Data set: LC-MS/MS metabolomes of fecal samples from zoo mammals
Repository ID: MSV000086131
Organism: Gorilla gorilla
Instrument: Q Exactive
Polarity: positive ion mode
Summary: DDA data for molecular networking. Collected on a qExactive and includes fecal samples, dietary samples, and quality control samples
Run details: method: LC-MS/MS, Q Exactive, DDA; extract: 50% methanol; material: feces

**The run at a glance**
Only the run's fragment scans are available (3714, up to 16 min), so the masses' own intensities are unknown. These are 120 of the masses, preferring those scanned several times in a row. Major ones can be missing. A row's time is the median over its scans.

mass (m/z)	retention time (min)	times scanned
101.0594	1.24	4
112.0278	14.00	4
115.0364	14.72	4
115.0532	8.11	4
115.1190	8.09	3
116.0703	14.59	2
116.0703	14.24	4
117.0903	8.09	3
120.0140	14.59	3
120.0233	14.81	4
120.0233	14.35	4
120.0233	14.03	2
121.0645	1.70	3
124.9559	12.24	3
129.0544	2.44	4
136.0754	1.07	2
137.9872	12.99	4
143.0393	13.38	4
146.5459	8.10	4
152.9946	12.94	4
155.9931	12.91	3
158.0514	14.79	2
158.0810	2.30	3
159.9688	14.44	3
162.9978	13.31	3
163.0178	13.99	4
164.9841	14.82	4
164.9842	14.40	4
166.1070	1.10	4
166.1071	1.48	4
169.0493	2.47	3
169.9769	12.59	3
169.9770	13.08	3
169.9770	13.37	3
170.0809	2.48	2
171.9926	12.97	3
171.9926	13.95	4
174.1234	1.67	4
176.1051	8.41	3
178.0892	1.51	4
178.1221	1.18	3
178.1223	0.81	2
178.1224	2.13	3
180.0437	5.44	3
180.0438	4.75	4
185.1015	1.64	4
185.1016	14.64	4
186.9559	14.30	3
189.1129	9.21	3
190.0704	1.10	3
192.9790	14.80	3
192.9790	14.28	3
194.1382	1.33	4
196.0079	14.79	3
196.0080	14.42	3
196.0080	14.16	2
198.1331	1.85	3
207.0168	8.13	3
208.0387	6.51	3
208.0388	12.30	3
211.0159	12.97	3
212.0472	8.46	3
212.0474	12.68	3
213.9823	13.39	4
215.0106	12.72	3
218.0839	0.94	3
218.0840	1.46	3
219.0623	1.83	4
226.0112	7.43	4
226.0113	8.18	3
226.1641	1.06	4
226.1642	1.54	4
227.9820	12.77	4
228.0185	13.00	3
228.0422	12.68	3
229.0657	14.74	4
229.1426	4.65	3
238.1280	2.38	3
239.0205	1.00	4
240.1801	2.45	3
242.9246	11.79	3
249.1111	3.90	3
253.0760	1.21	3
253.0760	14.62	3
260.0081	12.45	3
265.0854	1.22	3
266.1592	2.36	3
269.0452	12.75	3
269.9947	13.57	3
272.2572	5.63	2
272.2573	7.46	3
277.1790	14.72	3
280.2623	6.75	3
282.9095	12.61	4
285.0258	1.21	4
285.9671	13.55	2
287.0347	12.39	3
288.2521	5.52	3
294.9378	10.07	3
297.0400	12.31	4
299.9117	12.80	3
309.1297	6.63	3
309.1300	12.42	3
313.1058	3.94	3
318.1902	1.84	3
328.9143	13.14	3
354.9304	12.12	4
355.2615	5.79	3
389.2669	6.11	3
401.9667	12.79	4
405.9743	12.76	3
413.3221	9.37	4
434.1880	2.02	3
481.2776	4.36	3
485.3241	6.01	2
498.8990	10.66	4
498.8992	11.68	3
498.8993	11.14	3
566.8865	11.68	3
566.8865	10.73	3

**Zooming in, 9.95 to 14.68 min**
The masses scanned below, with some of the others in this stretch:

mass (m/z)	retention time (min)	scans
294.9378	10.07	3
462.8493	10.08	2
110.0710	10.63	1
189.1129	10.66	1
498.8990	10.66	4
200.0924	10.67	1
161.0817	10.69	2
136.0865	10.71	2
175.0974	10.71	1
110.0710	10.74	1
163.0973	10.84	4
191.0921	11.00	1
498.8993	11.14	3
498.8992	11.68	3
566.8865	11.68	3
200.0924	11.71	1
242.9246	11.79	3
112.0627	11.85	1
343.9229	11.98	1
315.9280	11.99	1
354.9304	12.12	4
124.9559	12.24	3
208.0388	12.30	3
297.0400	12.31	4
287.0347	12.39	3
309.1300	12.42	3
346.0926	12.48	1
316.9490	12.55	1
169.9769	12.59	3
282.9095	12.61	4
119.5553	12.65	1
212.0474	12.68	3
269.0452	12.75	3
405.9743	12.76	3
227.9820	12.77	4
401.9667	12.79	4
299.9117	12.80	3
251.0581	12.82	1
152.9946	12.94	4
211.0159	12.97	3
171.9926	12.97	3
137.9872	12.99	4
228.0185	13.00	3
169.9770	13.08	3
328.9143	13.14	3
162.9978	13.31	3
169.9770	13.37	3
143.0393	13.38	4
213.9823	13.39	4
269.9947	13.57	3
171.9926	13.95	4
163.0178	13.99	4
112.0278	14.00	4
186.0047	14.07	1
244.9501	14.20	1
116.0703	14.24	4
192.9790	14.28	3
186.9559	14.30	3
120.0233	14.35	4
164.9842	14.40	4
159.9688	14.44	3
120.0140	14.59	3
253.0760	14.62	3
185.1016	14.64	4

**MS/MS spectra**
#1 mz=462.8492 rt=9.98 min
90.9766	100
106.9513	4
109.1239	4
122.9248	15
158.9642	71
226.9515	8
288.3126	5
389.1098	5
Reads as salt cluster ion (C4H8O10Cl2Na6K+). This scan alone may not settle the call. (p = 0.85)

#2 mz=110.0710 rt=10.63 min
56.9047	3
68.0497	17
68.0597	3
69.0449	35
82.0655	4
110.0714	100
Ion formula C5H8N3+; adduct and structure open. (p = 1.00).
Peak assignments:
- 68.0497: C4H6N+ loss of CH2N2
- 69.0449: C3H5N2+ loss of C2H3N
- 110.0714: precursor

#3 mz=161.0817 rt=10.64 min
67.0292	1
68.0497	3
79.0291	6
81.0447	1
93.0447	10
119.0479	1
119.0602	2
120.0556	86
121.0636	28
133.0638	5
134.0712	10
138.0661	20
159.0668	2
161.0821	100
Ion formula C8H9N4+; adduct and structure open. (p = 1.00).
Peak assignments:
- 79.0291: C4H3N2+ loss of C4H6N2
- 93.0447: C5H5N2+ loss of C3H4N2
- 120.0556: C6H6N3+ loss of C2H3N
- 121.0636: C6H7N3+•
- 134.0712: C7H8N3+ loss of HCN
- 161.0821: precursor

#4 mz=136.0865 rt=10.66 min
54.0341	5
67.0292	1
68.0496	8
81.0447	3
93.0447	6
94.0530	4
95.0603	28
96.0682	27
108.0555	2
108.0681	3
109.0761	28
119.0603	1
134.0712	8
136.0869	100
Ion formula C7H10N3+; adduct and structure open. (p = 1.00).
Peak assignments:
- 54.0341: C3H4N+ loss of C4H6N2
- 68.0496: C4H6N+ loss of C3H4N2
- 81.0447: C4H5N2+ loss of C3H5N
- 93.0447: C5H5N2+ loss of C2H5N
- 94.0530: C5H6N2+•
- 95.0603: C5H7N2+ loss of C2H3N
- 108.0555: C5H6N3+ loss of C2H4
- 108.0681: C6H8N2+•
- 109.0761: C6H9N2+ loss of HCN
- 136.0869: precursor

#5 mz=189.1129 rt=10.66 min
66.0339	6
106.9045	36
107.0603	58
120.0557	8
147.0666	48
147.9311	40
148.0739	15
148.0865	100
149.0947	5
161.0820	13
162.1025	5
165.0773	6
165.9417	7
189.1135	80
Ion formula C10H13N4+; adduct and structure open. (p = 0.91).
Peak assignments:
- 66.0339: C4H4N+
- 107.0603: C6H7N2+ loss of C4H6N2
- 120.0557: C6H6N3+ loss of C4H7N
- 147.0666: C7H7N4+ loss of C3H6
- 148.0739: C7H8N4+•
- 148.0865: C8H10N3+ loss of C2H3N
- 161.0820: C8H9N4+ loss of C2H4
- 162.1025: C9H12N3+ loss of HCN
- 189.1135: precursor

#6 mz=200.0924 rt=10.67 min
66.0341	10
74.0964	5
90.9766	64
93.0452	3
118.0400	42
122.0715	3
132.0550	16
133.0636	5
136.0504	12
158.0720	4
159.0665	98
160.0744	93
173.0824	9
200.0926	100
Ion formula C10H10N5+; adduct and structure open. (p = 0.95).
Peak assignments:
- 66.0341: C4H4N+
- 118.0400: C6H4N3+ loss of C4H6N2
- 132.0550: C7H6N3+ loss of C3H4N2
- 159.0665: C8H7N4+ loss of C2H3N
- 160.0744: C8H8N4+•
- 173.0824: C9H9N4+ loss of HCN
- 200.0926: precursor

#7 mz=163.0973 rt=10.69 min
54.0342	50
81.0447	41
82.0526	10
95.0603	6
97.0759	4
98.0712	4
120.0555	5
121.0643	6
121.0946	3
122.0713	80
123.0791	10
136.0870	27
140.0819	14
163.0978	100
Ion formula C8H11N4+; adduct and structure open. (p = 1.00).
Peak assignments:
- 54.0342: C3H4N+
- 81.0447: C4H5N2+ loss of C4H6N2
- 95.0603: C5H7N2+ loss of C3H4N2
- 97.0759: C5H9N2+ loss of C3H2N2
- 98.0712: C4H8N3+ loss of C4H3N
- 120.0555: C6H6N3+ loss of C2H5N
- 122.0713: C6H8N3+ loss of C2H3N
- 123.0791: C6H9N3+•
- 136.0870: C7H10N3+ loss of HCN
- 163.0978: precursor

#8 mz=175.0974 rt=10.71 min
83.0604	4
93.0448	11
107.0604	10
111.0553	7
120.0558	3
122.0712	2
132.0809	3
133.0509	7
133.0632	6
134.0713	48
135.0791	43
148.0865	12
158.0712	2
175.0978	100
Ion formula C9H11N4+; adduct and structure open. (p = 1.00).
Peak assignments:
- 83.0604: C4H7N2+ loss of C5H4N2
- 93.0448: C5H5N2+ loss of C4H6N2
- 107.0604: C6H7N2+ loss of C3H4N2
- 120.0558: C6H6N3+ loss of C3H5N
- 122.0712: C6H8N3+ loss of C3H3N
- 133.0509: C6H5N4+ loss of C3H6
- 133.0632: C7H7N3+•
- 134.0713: C7H8N3+ loss of C2H3N
- 135.0791: C7H9N3+•
- 148.0865: C8H10N3+ loss of HCN
- 158.0712: C9H8N3+ loss of NH3
- 175.0978: precursor

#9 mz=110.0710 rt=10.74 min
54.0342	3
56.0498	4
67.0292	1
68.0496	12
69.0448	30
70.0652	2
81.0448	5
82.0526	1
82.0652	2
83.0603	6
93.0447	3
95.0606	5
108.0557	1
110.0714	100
Ion formula C5H8N3+; adduct and structure open. (p = 1.00).
Peak assignments:
- 54.0342: C3H4N+ loss of C2H4N2
- 56.0498: C3H6N+ loss of C2H2N2
- 68.0496: C4H6N+ loss of CH2N2
- 69.0448: C3H5N2+ loss of C2H3N
- 70.0652: C4H8N+ loss of CN2
- 81.0448: C4H5N2+ loss of CH3N
- 83.0603: C4H7N2+ loss of HCN
- 93.0447: C5H5N2+ loss of NH3
- 110.0714: precursor

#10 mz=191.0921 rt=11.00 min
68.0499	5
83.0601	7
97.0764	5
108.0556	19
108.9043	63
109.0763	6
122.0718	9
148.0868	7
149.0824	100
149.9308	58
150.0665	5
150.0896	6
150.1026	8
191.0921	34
Ion formula C9H11N4O+; adduct and structure open.

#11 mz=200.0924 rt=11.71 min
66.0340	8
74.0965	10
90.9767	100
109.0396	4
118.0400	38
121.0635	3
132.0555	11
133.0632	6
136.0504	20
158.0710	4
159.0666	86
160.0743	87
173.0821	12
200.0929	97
Ion formula C10H10N5+; adduct and structure open. (p = 0.95).
Peak assignments:
- 66.0340: C4H4N+
- 118.0400: C6H4N3+ loss of C4H6N2
- 132.0555: C7H6N3+ loss of C3H4N2
- 159.0666: C8H7N4+ loss of C2H3N
- 160.0743: C8H8N4+•
- 173.0821: C9H9N4+ loss of HCN
- 200.0929: precursor

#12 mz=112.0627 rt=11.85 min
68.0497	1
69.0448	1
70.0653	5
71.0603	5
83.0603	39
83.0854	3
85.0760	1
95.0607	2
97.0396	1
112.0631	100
By mass alone: 83.0603 C4H7N2+, 71.0603 C3H7N2+, 70.0653 C4H8N+.

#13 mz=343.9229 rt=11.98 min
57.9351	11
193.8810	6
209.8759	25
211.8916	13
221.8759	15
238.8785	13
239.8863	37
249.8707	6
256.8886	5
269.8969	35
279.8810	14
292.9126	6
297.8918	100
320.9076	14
Likely inorganic or metal-containing ion. (p = 0.80)

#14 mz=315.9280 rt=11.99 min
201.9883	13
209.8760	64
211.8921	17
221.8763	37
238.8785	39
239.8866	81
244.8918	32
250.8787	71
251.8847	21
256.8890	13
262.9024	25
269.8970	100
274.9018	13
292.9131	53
Likely inorganic or metal-containing ion. (p = 0.80)

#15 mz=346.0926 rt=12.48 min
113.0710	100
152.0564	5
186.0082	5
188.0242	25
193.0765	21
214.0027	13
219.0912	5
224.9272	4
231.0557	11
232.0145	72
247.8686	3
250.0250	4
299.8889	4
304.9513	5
Formula candidates: C18H12N5O3+ 0.09. By mass alone: 113.0710 C5H9N2O+.

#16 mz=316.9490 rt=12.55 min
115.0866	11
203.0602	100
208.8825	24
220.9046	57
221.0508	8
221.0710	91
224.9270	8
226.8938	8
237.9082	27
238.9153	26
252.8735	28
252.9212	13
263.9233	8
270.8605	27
Likely inorganic or metal-containing ion. (p = 0.80)

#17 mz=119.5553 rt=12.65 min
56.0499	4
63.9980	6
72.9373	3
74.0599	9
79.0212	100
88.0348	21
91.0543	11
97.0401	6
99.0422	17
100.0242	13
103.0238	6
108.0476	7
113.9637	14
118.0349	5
Unassigned.

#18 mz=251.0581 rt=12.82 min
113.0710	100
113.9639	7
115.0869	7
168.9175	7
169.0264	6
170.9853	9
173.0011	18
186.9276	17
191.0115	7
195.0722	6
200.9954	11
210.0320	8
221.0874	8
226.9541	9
By mass alone: 113.0710 C5H9N2O+.

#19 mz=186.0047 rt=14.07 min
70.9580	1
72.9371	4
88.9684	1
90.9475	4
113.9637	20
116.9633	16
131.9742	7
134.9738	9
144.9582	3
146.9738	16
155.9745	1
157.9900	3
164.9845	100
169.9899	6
Likely inorganic or metal-containing ion. (p = 0.80)

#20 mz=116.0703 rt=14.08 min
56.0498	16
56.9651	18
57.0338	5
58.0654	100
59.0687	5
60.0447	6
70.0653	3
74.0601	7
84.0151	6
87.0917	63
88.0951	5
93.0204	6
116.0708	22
Likely formula C5H9NO2 ([M+H]+, ion C5H10NO2+). (p = 0.86).
Peak assignments:
- 56.0498: C3H6N+ loss of C2H4O2
- 57.0338: C3H5O+ loss of C2H5NO
- 58.0654: C3H8N+ loss of C2H2O2
- 60.0447: C2H6NO+ loss of C3H4O
- 74.0601: C3H8NO+ loss of C2H2O
- 116.0708: precursor

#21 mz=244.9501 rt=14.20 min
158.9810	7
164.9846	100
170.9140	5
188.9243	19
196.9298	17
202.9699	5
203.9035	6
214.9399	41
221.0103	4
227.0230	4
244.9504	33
Likely inorganic or metal-containing ion. (p = 0.80)

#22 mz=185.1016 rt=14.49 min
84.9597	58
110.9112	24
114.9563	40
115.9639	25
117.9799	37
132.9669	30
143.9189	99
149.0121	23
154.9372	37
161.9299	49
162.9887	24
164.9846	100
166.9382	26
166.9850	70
Unassigned.

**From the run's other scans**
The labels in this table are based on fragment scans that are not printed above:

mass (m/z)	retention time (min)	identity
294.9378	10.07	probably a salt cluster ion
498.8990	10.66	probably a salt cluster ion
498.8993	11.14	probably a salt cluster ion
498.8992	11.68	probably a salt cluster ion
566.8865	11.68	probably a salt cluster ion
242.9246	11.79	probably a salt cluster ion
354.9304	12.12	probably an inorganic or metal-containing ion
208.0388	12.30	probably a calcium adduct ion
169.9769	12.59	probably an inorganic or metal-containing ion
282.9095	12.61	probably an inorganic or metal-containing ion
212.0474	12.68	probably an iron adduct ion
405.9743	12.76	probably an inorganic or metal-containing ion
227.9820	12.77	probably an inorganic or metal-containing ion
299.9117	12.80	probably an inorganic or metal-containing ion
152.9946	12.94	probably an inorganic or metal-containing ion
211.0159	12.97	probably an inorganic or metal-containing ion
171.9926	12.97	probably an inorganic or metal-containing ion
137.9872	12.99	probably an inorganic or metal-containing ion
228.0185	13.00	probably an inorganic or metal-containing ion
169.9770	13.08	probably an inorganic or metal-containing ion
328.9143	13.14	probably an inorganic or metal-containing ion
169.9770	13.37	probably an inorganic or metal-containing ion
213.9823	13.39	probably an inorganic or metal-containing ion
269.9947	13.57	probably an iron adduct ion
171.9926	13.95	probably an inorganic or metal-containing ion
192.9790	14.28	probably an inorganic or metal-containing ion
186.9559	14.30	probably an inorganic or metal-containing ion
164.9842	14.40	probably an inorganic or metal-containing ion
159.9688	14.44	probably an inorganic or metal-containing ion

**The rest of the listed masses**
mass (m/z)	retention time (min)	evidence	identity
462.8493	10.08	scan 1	probably a salt cluster ion
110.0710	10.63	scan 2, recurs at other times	C5H8N3+ (perhaps background, or a peak's tail)
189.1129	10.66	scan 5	C10H13N4+
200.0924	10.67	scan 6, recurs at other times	C10H10N5+ (perhaps background, or a peak's tail)
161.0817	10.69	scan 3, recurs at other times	C8H9N4+ (perhaps background, or a peak's tail)
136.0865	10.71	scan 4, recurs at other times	C7H10N3+ (perhaps background, or a peak's tail)
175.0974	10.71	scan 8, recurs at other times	C9H11N4+ (perhaps background, or a peak's tail)
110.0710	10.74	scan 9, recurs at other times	C5H8N3+ (perhaps background, or a peak's tail)
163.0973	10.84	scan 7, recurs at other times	C8H11N4+ (perhaps background, or a peak's tail)
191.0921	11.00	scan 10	probably C9H11N4O+
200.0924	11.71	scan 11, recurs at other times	C10H10N5+ (perhaps background, or a peak's tail)
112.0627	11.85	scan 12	not assigned
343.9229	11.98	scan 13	probably an inorganic or metal-containing ion
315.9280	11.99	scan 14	probably an inorganic or metal-containing ion
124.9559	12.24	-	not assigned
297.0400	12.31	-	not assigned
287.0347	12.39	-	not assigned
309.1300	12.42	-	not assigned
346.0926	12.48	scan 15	not assigned
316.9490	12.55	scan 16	probably an inorganic or metal-containing ion
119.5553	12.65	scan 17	not assigned
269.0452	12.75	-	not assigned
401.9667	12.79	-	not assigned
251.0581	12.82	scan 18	not assigned
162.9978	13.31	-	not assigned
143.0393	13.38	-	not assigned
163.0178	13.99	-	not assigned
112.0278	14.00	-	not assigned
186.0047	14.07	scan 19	probably an inorganic or metal-containing ion
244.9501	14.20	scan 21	probably an inorganic or metal-containing ion
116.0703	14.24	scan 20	probably C5H9NO2 [M+H]+
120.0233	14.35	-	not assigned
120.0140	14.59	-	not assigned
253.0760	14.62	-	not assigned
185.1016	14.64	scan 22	not assigned